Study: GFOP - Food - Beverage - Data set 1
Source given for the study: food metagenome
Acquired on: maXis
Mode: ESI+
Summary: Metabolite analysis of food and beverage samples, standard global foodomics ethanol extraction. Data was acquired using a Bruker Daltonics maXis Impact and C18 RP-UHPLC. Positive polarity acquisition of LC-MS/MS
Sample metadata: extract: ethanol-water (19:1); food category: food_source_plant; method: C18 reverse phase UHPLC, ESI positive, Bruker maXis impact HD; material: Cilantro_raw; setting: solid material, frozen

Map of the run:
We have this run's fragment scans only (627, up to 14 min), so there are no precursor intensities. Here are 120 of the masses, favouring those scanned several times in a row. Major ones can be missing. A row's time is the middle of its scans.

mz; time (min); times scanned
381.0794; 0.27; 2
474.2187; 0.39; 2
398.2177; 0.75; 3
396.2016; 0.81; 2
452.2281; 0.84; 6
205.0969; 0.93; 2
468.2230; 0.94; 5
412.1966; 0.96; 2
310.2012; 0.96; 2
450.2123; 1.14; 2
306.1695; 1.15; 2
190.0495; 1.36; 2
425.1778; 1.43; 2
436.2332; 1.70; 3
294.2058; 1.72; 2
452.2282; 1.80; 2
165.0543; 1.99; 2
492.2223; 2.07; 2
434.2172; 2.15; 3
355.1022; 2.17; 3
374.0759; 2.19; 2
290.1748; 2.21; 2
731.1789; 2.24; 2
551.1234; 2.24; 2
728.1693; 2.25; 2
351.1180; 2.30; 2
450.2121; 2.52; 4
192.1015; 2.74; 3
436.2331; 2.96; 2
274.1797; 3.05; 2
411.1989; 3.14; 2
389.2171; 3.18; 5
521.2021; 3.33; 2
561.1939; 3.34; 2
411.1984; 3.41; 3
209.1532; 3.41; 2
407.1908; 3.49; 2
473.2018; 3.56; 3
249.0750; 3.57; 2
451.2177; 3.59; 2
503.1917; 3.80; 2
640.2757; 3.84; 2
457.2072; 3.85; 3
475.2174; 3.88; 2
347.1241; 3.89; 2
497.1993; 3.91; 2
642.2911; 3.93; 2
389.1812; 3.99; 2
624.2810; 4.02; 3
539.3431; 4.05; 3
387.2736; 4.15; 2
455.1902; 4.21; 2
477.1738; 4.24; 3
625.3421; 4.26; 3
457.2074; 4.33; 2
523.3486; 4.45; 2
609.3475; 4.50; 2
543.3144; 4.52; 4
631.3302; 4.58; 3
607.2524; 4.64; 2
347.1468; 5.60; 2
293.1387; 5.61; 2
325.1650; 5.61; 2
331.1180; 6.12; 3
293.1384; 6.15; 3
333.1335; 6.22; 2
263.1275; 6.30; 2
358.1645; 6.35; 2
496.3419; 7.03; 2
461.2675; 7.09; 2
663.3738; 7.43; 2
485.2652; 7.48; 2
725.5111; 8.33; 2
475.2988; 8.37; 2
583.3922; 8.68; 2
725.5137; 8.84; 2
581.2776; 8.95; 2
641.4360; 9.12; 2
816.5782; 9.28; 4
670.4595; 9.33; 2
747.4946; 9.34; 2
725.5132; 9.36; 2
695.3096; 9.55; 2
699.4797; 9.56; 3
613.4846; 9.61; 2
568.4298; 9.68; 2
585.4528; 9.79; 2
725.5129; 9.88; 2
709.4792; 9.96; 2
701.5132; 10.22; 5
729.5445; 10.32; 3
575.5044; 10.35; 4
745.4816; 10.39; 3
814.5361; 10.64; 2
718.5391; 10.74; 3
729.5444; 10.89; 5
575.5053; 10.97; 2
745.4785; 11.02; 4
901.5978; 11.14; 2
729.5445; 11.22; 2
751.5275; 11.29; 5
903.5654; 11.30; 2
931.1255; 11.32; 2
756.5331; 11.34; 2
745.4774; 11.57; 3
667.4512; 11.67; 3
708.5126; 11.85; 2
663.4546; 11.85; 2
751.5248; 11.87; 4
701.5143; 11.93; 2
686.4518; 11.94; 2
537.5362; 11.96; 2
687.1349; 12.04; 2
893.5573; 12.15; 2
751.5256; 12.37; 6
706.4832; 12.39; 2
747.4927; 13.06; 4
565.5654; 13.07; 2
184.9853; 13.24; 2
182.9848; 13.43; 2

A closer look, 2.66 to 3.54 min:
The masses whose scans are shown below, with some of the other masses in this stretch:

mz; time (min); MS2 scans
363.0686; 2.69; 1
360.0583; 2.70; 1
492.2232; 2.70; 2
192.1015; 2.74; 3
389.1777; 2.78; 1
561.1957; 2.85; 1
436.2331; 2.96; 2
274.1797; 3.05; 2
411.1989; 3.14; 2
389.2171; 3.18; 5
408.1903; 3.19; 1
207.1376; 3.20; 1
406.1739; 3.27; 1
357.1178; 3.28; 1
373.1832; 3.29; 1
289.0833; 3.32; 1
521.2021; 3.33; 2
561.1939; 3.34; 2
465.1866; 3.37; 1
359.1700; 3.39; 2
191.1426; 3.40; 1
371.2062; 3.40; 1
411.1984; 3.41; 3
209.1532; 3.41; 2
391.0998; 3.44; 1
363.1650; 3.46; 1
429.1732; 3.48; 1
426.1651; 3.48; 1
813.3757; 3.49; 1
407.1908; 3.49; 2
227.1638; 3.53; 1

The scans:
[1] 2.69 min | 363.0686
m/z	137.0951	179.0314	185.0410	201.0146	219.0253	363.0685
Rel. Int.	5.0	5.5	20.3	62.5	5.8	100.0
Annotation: Tentatively Daphnin, O=c1ccc2ccc(OC3OC(CO)C(O)C(O)C3O)c(O)c2o1 or a related isomer (C15H16O9, [M+Na]+).
Ranked candidates for C15H16O9 [M+Na]+: 0.47 Daphnin, O=c1ccc2ccc(OC3OC(CO)C(O)C(O)C3O)c(O)c2o1 | 0.09 Daphnetin-8-glucoside, O=c1ccc2ccc(O)c(OC3OC(CO)C(O)C(O)C3O)c2o1 | 0.07 Esculin, O=c1ccc2cc(OC3OC(CO)C(O)C(O)C3O)c(O)cc2o1 | 0.06 O=c1ccc2c(OC3OC(CO)C(O)C(O)C3O)ccc(O)c2o1 | 0.05 Cichoriin, O=c1ccc2cc(O)c(OC3OC(CO)C(O)C(O)C3O)cc2o1 | 0.26 other
Assigned peaks: 363.0685: precursor | 219.0253: C9H8NaO5+ | 201.0146: C9H6NaO4+ | 185.0410: C6H10NaO5+ | 179.0314: C7H8NaO4+ | 137.0951: C9H13O+

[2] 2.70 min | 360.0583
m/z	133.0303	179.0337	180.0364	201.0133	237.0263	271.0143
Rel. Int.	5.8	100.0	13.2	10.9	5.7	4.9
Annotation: No formula scored well. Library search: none.

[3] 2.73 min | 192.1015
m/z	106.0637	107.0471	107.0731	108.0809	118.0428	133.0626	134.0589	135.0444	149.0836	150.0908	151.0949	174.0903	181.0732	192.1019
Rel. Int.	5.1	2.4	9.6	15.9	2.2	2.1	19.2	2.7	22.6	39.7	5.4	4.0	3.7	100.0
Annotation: Composition C11H14NO2+; not identified further.
Assigned peaks: 192.1019: precursor | 174.0903: C11H12NO+ (H2O lost) | 150.0908: C9H12NO+ (C2H2O lost) | 135.0444: C8H7O2+ (C3H7N lost) | 134.0589: C8H8NO+ (C3H6O lost) | 108.0809: C7H10N+ (C4H4O2 lost) | 106.0637: C7H8N+ (C4H6O2 lost)

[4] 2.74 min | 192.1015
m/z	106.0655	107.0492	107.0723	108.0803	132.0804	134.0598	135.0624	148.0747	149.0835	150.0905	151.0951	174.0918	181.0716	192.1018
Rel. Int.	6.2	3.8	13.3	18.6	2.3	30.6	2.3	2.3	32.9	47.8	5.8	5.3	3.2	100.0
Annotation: Composition C11H14NO2+; not identified further.
Assigned peaks: 192.1018: precursor | 174.0918: C11H12NO+ (H2O lost) | 150.0905: C9H12NO+ (C2H2O lost) | 148.0747: C9H10NO+ (C2H4O lost) | 134.0598: C8H8NO+ (C3H6O lost) | 132.0804: C9H10N+ (C2H4O2 lost) | 108.0803: C7H10N+ (C4H4O2 lost) | 107.0492: C7H7O+ (C4H7NO lost) | 106.0655: C7H8N+ (C4H6O2 lost)

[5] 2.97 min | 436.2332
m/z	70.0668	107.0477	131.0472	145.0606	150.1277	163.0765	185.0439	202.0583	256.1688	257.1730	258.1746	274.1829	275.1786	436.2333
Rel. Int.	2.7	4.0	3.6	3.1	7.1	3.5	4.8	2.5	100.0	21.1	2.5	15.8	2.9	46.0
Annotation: Precursor loses C6H12O6 to 256.1688. By mass alone: 150.1277 C10H16N+. No formula scored well. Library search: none.

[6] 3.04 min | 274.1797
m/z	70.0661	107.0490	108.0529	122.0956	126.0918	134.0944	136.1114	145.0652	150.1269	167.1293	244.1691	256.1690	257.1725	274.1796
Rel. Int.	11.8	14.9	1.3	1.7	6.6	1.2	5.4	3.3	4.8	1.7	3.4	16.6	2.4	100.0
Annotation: Ion C17H24NO2+, likely [M+H]+ of C17H23NO2; structure open.
Assigned peaks: 274.1796: precursor | 256.1690: C17H22NO+ (H2O lost) | 244.1691: C16H22NO+ (CH2O lost) | 150.1269: C10H16N+ | 145.0652: C10H9O+ | 136.1114: C9H14N+ | 126.0918: C7H12NO+ | 122.0956: C8H12N+ | 107.0490: C7H7O+ | 70.0661: C4H8N+

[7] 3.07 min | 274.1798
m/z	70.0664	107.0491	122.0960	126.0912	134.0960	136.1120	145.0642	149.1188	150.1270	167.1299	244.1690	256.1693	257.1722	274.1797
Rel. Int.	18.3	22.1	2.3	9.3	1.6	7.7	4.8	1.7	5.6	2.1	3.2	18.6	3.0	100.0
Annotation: Ion C17H24NO2+, likely [M+H]+ of C17H23NO2; structure open.
Assigned peaks: 274.1797: precursor | 256.1693: C17H22NO+ (H2O lost) | 244.1690: C16H22NO+ (CH2O lost) | 150.1270: C10H16N+ | 145.0642: C10H9O+ | 136.1120: C9H14N+ | 134.0960: C9H12N+ | 126.0912: C7H12NO+ | 122.0960: C8H12N+ | 107.0491: C7H7O+ | 70.0664: C4H8N+

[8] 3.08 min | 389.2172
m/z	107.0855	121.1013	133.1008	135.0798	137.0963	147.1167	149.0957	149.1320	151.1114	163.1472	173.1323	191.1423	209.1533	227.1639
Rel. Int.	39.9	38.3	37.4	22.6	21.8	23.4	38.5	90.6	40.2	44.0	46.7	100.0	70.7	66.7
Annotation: Ion C19H33O8+, likely [M+H]+ of C19H32O8; structure open.
Assigned peaks: 227.1639: C13H23O3+ | 209.1533: C13H21O2+ | 191.1423: C13H19O+ | 173.1323: C13H17+ | 163.1472: C12H19+ | 151.1114: C10H15O+ | 149.1320: C11H17+ | 149.0957: C10H13O+ | 147.1167: C11H15+ | 137.0963: C9H13O+ | 135.0798: C9H11O+ | 133.1008: C10H13+ | 121.1013: C9H13+ | 107.0855: C8H11+

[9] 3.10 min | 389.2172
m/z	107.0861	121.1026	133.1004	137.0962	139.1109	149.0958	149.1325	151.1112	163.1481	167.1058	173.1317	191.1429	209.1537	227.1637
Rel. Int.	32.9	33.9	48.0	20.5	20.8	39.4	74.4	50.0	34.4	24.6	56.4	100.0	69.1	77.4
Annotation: Ion C19H33O8+, likely [M+H]+ of C19H32O8; structure open.
Assigned peaks: 227.1637: C13H23O3+ | 209.1537: C13H21O2+ | 191.1429: C13H19O+ | 173.1317: C13H17+ | 167.1058: C10H15O2+ | 163.1481: C12H19+ | 151.1112: C10H15O+ | 149.1325: C11H17+ | 149.0958: C10H13O+ | 139.1109: C9H15O+ | 137.0962: C9H13O+ | 133.1004: C10H13+ | 107.0861: C8H11+

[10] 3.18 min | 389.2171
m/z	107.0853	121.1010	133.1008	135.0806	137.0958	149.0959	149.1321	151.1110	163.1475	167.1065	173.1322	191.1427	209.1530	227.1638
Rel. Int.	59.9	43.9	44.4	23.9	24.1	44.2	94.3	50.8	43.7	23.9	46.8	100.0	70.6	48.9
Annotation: Ion C19H33O8+, likely [M+H]+ of C19H32O8; structure open.
Assigned peaks: 227.1638: C13H23O3+ | 209.1530: C13H21O2+ | 191.1427: C13H19O+ | 173.1322: C13H17+ | 167.1065: C10H15O2+ | 163.1475: C12H19+ | 151.1110: C10H15O+ | 149.1321: C11H17+ | 149.0959: C10H13O+ | 137.0958: C9H13O+ | 135.0806: C9H11O+ | 133.1008: C10H13+ | 121.1010: C9H13+ | 107.0853: C8H11+

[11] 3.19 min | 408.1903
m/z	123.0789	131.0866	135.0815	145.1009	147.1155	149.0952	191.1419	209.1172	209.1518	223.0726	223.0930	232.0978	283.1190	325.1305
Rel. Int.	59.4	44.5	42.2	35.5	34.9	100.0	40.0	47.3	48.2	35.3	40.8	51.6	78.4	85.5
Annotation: By mass alone: 145.1009 C11H13+. Tentative formulas, best first: C23H26N3O4+ 0.15. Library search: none.

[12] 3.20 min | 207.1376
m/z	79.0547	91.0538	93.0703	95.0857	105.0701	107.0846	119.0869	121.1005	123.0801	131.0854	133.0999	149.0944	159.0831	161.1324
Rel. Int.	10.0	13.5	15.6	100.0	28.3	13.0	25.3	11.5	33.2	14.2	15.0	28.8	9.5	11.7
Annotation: Composition C13H19O2+; not identified further.
Assigned peaks: 161.1324: C12H17+ (CH2O2 lost) | 133.0999: C10H13+ (C3H6O2 lost) | 131.0854: C10H11+ (C3H8O2 lost) | 123.0801: C8H11O+ (C5H8O lost) | 121.1005: C9H13+ (C4H6O2 lost) | 107.0846: C8H11+ | 105.0701: C8H9+ | 95.0857: C7H11+ | 93.0703: C7H9+ | 91.0538: C7H7+ | 79.0547: C6H7+

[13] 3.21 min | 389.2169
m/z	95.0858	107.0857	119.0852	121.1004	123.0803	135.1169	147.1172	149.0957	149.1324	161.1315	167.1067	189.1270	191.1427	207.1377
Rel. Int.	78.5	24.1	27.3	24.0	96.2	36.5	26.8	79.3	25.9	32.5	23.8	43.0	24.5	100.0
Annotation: Ion C19H33O8+, likely [M+H]+ of C19H32O8; structure open.
Assigned peaks: 207.1377: C13H19O2+ | 191.1427: C13H19O+ | 189.1270: C13H17O+ | 167.1067: C10H15O2+ | 161.1315: C12H17+ | 149.1324: C11H17+ | 149.0957: C10H13O+ | 147.1172: C11H15+ | 135.1169: C10H15+ | 123.0803: C8H11O+ | 121.1004: C9H13+ | 119.0852: C9H11+ | 107.0857: C8H11+ | 95.0858: C7H11+

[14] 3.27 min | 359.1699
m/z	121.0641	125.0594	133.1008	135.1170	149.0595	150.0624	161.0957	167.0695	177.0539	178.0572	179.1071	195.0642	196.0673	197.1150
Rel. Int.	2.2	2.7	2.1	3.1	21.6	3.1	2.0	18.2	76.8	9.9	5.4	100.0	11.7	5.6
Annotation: Tentative composition C17H27O8+.
Assigned peaks: 195.0642: C10H11O4+ | 179.1071: C11H15O2+ | 177.0539: C10H9O3+ | 167.0695: C9H11O3+ | 149.0595: C9H9O2+

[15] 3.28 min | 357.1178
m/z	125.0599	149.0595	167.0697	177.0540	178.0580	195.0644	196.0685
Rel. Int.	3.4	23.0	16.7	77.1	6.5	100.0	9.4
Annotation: Neutral formula C16H20O9 ([M+H]+); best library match Gentiopicroside, SMILES C=CC1C2=CCOC(=O)C2=COC1OC1OC(CO)C(O)C(O)C1O. Isomers are not excluded.
Assigned peaks: 195.0644: C10H11O4+ | 177.0540: C10H9O3+ | 149.0595: C9H9O2+

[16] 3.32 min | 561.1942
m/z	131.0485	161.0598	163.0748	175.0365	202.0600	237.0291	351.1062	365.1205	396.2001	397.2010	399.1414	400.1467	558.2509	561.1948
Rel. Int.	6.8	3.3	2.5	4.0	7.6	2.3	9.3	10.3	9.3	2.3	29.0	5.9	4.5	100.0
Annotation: Ion C26H34NaO12+, likely [M+Na]+ of C26H34O12; structure open.
Ranked candidates for C26H34O12 [M+Na]+: 0.45 Citrusin A, COc1cc(C=CCO)ccc1OC(CO)C(O)c1ccc(OC2OC(CO)C(O)C(O)C2O)c(OC)c1 | 0.04 COc1cc(C(O)C(COC2OC(CO)C(O)C(O)C2O)Oc2ccc(C=CCO)cc2OC)ccc1O | 0.03 COc1ccc(C=CCO)cc1OC(CO)C(O)c1ccc(OC2OC(CO)C(O)C(O)C2O)c(OC)c1 | 0.48 other
Assigned peaks: 561.1948: precursor | 399.1414: C20H24NaO7+ | 175.0365: C8H8NaO3+ | 163.0748: C10H11O2+ | 161.0598: C10H9O2+ | 131.0485: C9H7O+

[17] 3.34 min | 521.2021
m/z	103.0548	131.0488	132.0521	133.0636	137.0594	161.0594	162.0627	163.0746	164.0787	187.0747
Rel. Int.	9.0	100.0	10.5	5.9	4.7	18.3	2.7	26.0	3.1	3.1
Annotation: Appears at about the same time as scan 16, and together they fit one molecule, C26H34O12, as [M+Na]+ there and [M+H-H2O]+ here. That would make the ion C26H33O11+.
Assigned peaks: 163.0746: C10H11O2+ | 161.0594: C10H9O2+ | 137.0594: C8H9O2+ | 133.0636: C9H9O+ | 131.0488: C9H7O+ | 103.0548: C8H7+

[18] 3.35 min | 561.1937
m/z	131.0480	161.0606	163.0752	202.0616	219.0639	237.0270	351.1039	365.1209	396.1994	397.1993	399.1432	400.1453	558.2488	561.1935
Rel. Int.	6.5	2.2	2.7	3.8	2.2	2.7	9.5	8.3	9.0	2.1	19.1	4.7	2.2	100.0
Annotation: Ion C26H34NaO12+, likely [M+Na]+ of C26H34O12; structure open. Class: Lignan glycosides.
Ranked candidates for C26H34O12 [M+Na]+: 0.45 Citrusin A, COc1cc(C=CCO)ccc1OC(CO)C(O)c1ccc(OC2OC(CO)C(O)C(O)C2O)c(OC)c1 | 0.04 COc1cc(C(O)C(COC2OC(CO)C(O)C(O)C2O)Oc2ccc(C=CCO)cc2OC)ccc1O | 0.03 COc1ccc(C=CCO)cc1OC(CO)C(O)c1ccc(OC2OC(CO)C(O)C(O)C2O)c(OC)c1 | 0.48 other
Assigned peaks: 561.1935: precursor | 163.0752: C10H11O2+ | 161.0606: C10H9O2+ | 131.0480: C9H7O+

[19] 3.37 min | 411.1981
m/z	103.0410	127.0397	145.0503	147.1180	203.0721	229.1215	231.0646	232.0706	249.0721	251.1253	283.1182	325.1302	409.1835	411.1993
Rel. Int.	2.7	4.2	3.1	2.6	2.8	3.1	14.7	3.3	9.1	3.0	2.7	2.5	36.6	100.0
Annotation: Composition C19H32NaO8+; not identified further. Another ion of the same compound would help confirm this.

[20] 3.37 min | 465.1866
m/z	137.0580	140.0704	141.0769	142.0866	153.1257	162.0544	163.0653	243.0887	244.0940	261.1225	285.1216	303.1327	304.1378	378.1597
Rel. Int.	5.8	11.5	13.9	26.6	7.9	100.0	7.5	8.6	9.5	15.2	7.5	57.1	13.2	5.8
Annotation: Precursor loses C6H10O5 to 303.1327. Tentative formulas, best first: C22H29N2O9+ 0.12. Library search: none.

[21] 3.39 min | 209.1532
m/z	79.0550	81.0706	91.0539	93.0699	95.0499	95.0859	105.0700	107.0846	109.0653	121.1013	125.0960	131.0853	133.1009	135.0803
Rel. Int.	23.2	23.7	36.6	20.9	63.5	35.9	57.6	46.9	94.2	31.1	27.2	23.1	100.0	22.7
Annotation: Composition C13H21O2+; not identified further.
Assigned peaks: 135.0803: C9H11O+ (C4H10O lost) | 133.1009: C10H13+ (C3H8O2 lost) | 131.0853: C10H11+ | 125.0960: C8H13O+ (C5H8O lost) | 121.1013: C9H13+ (C4H8O2 lost) | 109.0653: C7H9O+ | 107.0846: C8H11+ | 105.0700: C8H9+ | 95.0859: C7H11+ | 95.0499: C6H7O+ | 93.0699: C7H9+ | 91.0539: C7H7+ | 81.0706: C6H9+ | 79.0550: C6H7+

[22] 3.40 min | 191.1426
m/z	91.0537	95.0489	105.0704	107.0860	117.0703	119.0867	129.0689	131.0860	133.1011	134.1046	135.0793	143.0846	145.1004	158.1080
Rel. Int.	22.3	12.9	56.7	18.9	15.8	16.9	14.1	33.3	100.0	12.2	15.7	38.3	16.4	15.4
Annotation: Composition C13H19O+; not identified further.
Assigned peaks: 145.1004: C11H13+ (C2H6O lost) | 143.0846: C11H11+ | 135.0793: C9H11O+ (C4H8 lost) | 133.1011: C10H13+ (C3H6O lost) | 131.0860: C10H11+ (C3H8O lost) | 129.0689: C10H9+ | 119.0867: C9H11+ (C4H8O lost) | 117.0703: C9H9+ (C4H10O lost) | 107.0860: C8H11+ (C5H8O lost) | 105.0704: C8H9+ (C5H10O lost) | 95.0489: C6H7O+ (C7H12 lost) | 91.0537: C7H7+

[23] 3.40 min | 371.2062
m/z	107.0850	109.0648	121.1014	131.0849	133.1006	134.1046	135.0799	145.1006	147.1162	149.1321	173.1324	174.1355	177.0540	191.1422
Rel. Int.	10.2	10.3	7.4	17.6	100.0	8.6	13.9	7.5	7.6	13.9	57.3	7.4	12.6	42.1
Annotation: Ion C19H31O7+, likely [M+H]+ of C19H30O7; structure open.
Assigned peaks: 191.1422: C13H19O+ | 177.0540: C10H9O3+ | 173.1324: C13H17+ | 149.1321: C11H17+ | 147.1162: C11H15+ | 145.1006: C11H13+ | 135.0799: C9H11O+ | 133.1006: C10H13+ | 131.0849: C10H11+ | 121.1014: C9H13+ | 109.0648: C7H9O+ | 107.0850: C8H11+

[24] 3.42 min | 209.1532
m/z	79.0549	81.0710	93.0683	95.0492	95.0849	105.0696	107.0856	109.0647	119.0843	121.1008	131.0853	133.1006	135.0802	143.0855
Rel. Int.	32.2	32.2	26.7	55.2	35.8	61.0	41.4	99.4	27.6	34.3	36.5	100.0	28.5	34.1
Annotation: Composition C13H21O2+; not identified further.
Assigned peaks: 143.0855: C11H11+ | 135.0802: C9H11O+ (C4H10O lost) | 133.1006: C10H13+ (C3H8O2 lost) | 131.0853: C10H11+ | 121.1008: C9H13+ (C4H8O2 lost) | 119.0843: C9H11+ (C4H10O2 lost) | 109.0647: C7H9O+ | 107.0856: C8H11+ | 105.0696: C8H9+ | 95.0849: C7H11+ | 95.0492: C6H7O+ | 93.0683: C7H9+ | 81.0710: C6H9+ | 79.0549: C6H7+

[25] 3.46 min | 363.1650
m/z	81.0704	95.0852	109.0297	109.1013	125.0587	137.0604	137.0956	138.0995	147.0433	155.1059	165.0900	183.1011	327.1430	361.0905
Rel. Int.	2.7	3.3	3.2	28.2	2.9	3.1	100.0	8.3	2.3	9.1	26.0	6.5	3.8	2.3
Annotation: Composition C16H27O9+; not identified further.
Assigned peaks: 183.1011: C10H15O3+ | 165.0900: C10H13O2+ | 155.1059: C9H15O2+ | 137.0956: C9H13O+ | 109.1013: C8H13+

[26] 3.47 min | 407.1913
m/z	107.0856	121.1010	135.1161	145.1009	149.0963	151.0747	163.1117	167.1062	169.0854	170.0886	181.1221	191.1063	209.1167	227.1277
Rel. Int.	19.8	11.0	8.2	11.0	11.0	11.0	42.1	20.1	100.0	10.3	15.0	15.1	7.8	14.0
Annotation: Ion C18H31O10+, likely [M+H]+ of C18H30O10; structure open.
Assigned peaks: 227.1277: C12H19O4+ | 209.1167: C12H17O3+ | 191.1063: C12H15O2+ | 181.1221: C11H17O2+ | 169.0854: C9H13O3+ | 167.1062: C10H15O2+ | 163.1117: C11H15O+ | 151.0747: C9H11O2+ | 149.0963: C10H13O+ | 145.1009: C11H13+ | 135.1161: C10H15+ | 121.1010: C9H13+ | 107.0856: C8H11+

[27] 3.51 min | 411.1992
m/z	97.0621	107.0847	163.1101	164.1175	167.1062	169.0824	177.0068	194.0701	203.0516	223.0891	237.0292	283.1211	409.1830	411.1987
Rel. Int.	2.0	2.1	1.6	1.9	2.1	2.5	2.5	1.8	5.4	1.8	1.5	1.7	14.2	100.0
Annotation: Tentative composition C19H32NaO8+. This scan alone may not settle the call.

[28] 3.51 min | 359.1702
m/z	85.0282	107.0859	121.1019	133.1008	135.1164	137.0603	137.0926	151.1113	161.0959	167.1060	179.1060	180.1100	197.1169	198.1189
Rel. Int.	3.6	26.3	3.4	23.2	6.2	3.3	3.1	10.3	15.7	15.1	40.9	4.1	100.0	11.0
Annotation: Ion C17H27O8+, likely [M+H]+ of C17H26O8; structure open.
Assigned peaks: 197.1169: C11H17O3+ | 179.1060: C11H15O2+ | 167.1060: C10H15O2+ | 161.0959: C11H13O+ | 151.1113: C10H15O+ | 135.1164: C10H15+ | 133.1008: C10H13+ | 107.0859: C8H11+

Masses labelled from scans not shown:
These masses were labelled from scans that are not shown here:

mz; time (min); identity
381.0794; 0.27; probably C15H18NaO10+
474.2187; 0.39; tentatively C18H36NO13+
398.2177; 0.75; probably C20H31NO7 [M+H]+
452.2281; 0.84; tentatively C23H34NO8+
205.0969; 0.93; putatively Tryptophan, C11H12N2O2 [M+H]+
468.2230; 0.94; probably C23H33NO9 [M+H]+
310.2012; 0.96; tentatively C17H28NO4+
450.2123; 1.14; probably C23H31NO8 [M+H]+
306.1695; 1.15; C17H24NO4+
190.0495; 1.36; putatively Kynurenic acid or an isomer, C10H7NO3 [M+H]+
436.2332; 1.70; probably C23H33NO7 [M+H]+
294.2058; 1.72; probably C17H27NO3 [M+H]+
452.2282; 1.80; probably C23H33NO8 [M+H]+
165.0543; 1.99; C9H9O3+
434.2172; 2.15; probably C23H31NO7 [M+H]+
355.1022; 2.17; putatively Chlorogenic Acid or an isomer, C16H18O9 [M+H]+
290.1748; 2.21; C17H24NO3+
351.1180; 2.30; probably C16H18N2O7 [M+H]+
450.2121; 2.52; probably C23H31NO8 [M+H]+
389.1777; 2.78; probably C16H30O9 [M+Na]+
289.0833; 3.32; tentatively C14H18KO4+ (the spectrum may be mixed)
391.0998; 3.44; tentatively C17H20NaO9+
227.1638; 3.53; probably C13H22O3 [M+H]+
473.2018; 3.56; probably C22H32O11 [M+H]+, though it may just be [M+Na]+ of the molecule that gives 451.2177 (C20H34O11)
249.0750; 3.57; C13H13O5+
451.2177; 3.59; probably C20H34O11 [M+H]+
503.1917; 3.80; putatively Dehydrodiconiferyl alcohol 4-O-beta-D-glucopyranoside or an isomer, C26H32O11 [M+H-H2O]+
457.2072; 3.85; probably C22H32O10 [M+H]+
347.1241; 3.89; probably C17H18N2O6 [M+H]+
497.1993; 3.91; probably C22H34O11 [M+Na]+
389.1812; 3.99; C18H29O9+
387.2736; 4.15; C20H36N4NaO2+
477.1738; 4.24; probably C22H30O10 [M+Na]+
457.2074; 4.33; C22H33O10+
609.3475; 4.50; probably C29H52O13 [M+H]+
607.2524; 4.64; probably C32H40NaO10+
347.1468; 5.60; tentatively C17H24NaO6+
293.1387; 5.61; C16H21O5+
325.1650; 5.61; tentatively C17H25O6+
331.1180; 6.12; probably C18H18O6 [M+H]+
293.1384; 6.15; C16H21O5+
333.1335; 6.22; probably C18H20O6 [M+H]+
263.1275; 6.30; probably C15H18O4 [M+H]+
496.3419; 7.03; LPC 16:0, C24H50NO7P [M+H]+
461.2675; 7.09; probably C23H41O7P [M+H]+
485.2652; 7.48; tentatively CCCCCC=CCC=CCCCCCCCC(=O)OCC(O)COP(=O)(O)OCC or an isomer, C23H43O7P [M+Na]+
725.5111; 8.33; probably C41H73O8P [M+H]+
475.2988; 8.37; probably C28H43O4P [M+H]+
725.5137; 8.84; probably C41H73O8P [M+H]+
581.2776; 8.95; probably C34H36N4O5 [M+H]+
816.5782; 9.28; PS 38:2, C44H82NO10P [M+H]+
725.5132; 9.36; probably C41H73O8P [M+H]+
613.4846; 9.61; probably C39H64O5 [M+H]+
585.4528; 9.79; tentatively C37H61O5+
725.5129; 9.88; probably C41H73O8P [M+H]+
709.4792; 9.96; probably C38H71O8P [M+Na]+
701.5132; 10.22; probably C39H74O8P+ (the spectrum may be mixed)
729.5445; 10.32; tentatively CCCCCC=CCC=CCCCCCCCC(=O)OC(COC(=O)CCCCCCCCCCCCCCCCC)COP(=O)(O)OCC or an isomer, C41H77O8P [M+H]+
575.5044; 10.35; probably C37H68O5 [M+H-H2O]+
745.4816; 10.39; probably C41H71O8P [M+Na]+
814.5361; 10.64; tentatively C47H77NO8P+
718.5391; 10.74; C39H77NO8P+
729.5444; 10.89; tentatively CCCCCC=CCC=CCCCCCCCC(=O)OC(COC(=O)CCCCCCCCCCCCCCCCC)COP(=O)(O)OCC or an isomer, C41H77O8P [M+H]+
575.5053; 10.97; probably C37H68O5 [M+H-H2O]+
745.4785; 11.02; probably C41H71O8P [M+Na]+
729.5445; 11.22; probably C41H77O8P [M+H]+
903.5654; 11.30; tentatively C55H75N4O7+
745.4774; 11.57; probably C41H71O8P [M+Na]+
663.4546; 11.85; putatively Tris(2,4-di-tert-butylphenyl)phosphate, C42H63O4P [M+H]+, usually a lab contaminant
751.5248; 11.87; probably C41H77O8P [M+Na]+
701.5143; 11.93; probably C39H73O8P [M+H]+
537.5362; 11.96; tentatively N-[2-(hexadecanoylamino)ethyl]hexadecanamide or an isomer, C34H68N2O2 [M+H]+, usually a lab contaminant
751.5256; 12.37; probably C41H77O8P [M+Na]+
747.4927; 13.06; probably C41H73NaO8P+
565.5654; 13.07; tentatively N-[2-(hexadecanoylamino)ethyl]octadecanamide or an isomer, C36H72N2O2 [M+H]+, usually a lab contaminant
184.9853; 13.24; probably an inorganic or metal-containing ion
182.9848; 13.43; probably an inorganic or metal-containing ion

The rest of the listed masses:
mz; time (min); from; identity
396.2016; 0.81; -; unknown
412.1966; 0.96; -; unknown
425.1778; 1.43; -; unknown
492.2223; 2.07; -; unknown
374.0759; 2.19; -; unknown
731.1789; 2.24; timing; probably [2M+Na]+ of the molecule that gives 355.1022 (putatively Chlorogenic Acid or an isomer)
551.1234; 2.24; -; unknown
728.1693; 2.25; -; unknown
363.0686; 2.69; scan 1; tentatively Daphnin or an isomer, C15H16O9 [M+Na]+
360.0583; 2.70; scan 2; unknown
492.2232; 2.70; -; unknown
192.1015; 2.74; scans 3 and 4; C11H14NO2+
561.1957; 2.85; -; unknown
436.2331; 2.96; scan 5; unknown
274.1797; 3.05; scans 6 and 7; probably C17H23NO2 [M+H]+
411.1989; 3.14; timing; probably [M+Na]+ of the molecule that gives 389.2171 (C19H32O8)
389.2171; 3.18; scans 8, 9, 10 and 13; probably C19H32O8 [M+H]+
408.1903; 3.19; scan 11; unknown
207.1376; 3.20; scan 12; C13H19O2+
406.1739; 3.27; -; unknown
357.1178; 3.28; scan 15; putatively Gentiopicroside or an isomer, C16H20O9 [M+H]+
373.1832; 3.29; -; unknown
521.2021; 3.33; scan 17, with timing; probably [M+H-H2O]+ of the molecule that gives 561.1939 (C26H34O12)
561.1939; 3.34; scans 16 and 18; probably C26H34O12 [M+Na]+
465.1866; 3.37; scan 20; unknown
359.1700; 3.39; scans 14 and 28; probably C17H26O8 [M+H]+
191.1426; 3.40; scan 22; C13H19O+
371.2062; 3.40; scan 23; probably C19H30O7 [M+H]+
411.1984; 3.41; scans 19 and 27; probably C19H32NaO8+
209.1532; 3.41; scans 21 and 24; C13H21O2+
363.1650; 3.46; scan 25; C16H27O9+
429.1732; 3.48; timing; probably [M+Na]+ of the molecule that gives 407.1908 (C18H30O10)
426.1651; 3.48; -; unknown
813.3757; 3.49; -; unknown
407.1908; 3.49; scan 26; probably C18H30O10 [M+H]+
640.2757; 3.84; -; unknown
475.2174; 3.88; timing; probably [M+H]+ of the molecule that gives 497.1993 (C22H34O11)
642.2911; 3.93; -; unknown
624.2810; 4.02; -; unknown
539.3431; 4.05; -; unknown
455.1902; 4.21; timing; probably [M+H]+ of the molecule that gives 477.1738 (C22H30O10)
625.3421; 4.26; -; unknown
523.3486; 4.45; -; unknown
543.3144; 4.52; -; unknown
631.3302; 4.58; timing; probably [M+Na]+ of the molecule that gives 609.3475 (C29H52O13)
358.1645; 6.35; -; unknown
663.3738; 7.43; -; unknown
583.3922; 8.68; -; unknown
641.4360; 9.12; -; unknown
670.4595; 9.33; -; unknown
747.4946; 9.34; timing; probably [M+Na]+ of the molecule that gives 725.5132 (C41H73O8P)
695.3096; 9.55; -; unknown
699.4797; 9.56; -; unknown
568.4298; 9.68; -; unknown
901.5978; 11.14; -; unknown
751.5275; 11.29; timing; probably [M+Na]+ of the molecule that gives 729.5445 (C41H77O8P)
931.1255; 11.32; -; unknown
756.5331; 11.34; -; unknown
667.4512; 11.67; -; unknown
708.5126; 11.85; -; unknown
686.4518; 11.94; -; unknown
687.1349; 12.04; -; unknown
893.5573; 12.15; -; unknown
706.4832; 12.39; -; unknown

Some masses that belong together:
- At 2.17 min, 2 masses probably come from one molecule, putatively Chlorogenic Acid or an isomer (C16H18O9): 355.1022 [M+H]+ and 731.1789 [2M+Na]+.
- At 3.18 min, 2 masses probably come from one molecule, C19H32O8: 389.2171 [M+H]+ and 411.1989 [M+Na]+.
- At 3.34 min, 2 masses probably come from one molecule, C26H34O12: 561.1939 [M+Na]+ and 521.2021 [M+H-H2O]+.
- At 3.49 min, 2 masses probably come from one molecule, C18H30O10: 407.1908 [M+H]+ and 429.1732 [M+Na]+.
- At 3.91 min, 2 masses probably come from one molecule, C22H34O11: 497.1993 [M+Na]+ and 475.2174 [M+H]+.
- At 4.24 min, 2 masses probably come from one molecule, C22H30O10: 477.1738 [M+Na]+ and 455.1902 [M+H]+.
- At 4.50 min, 2 masses probably come from one molecule, C29H52O13: 609.3475 [M+H]+ and 631.3302 [M+Na]+.
- At 9.36 min, 2 masses probably come from one molecule, C41H73O8P: 725.5132 [M+H]+ and 747.4946 [M+Na]+.
- At 11.22 min, 2 masses probably come from one molecule, C41H77O8P: 729.5445 [M+H]+ and 751.5275 [M+Na]+.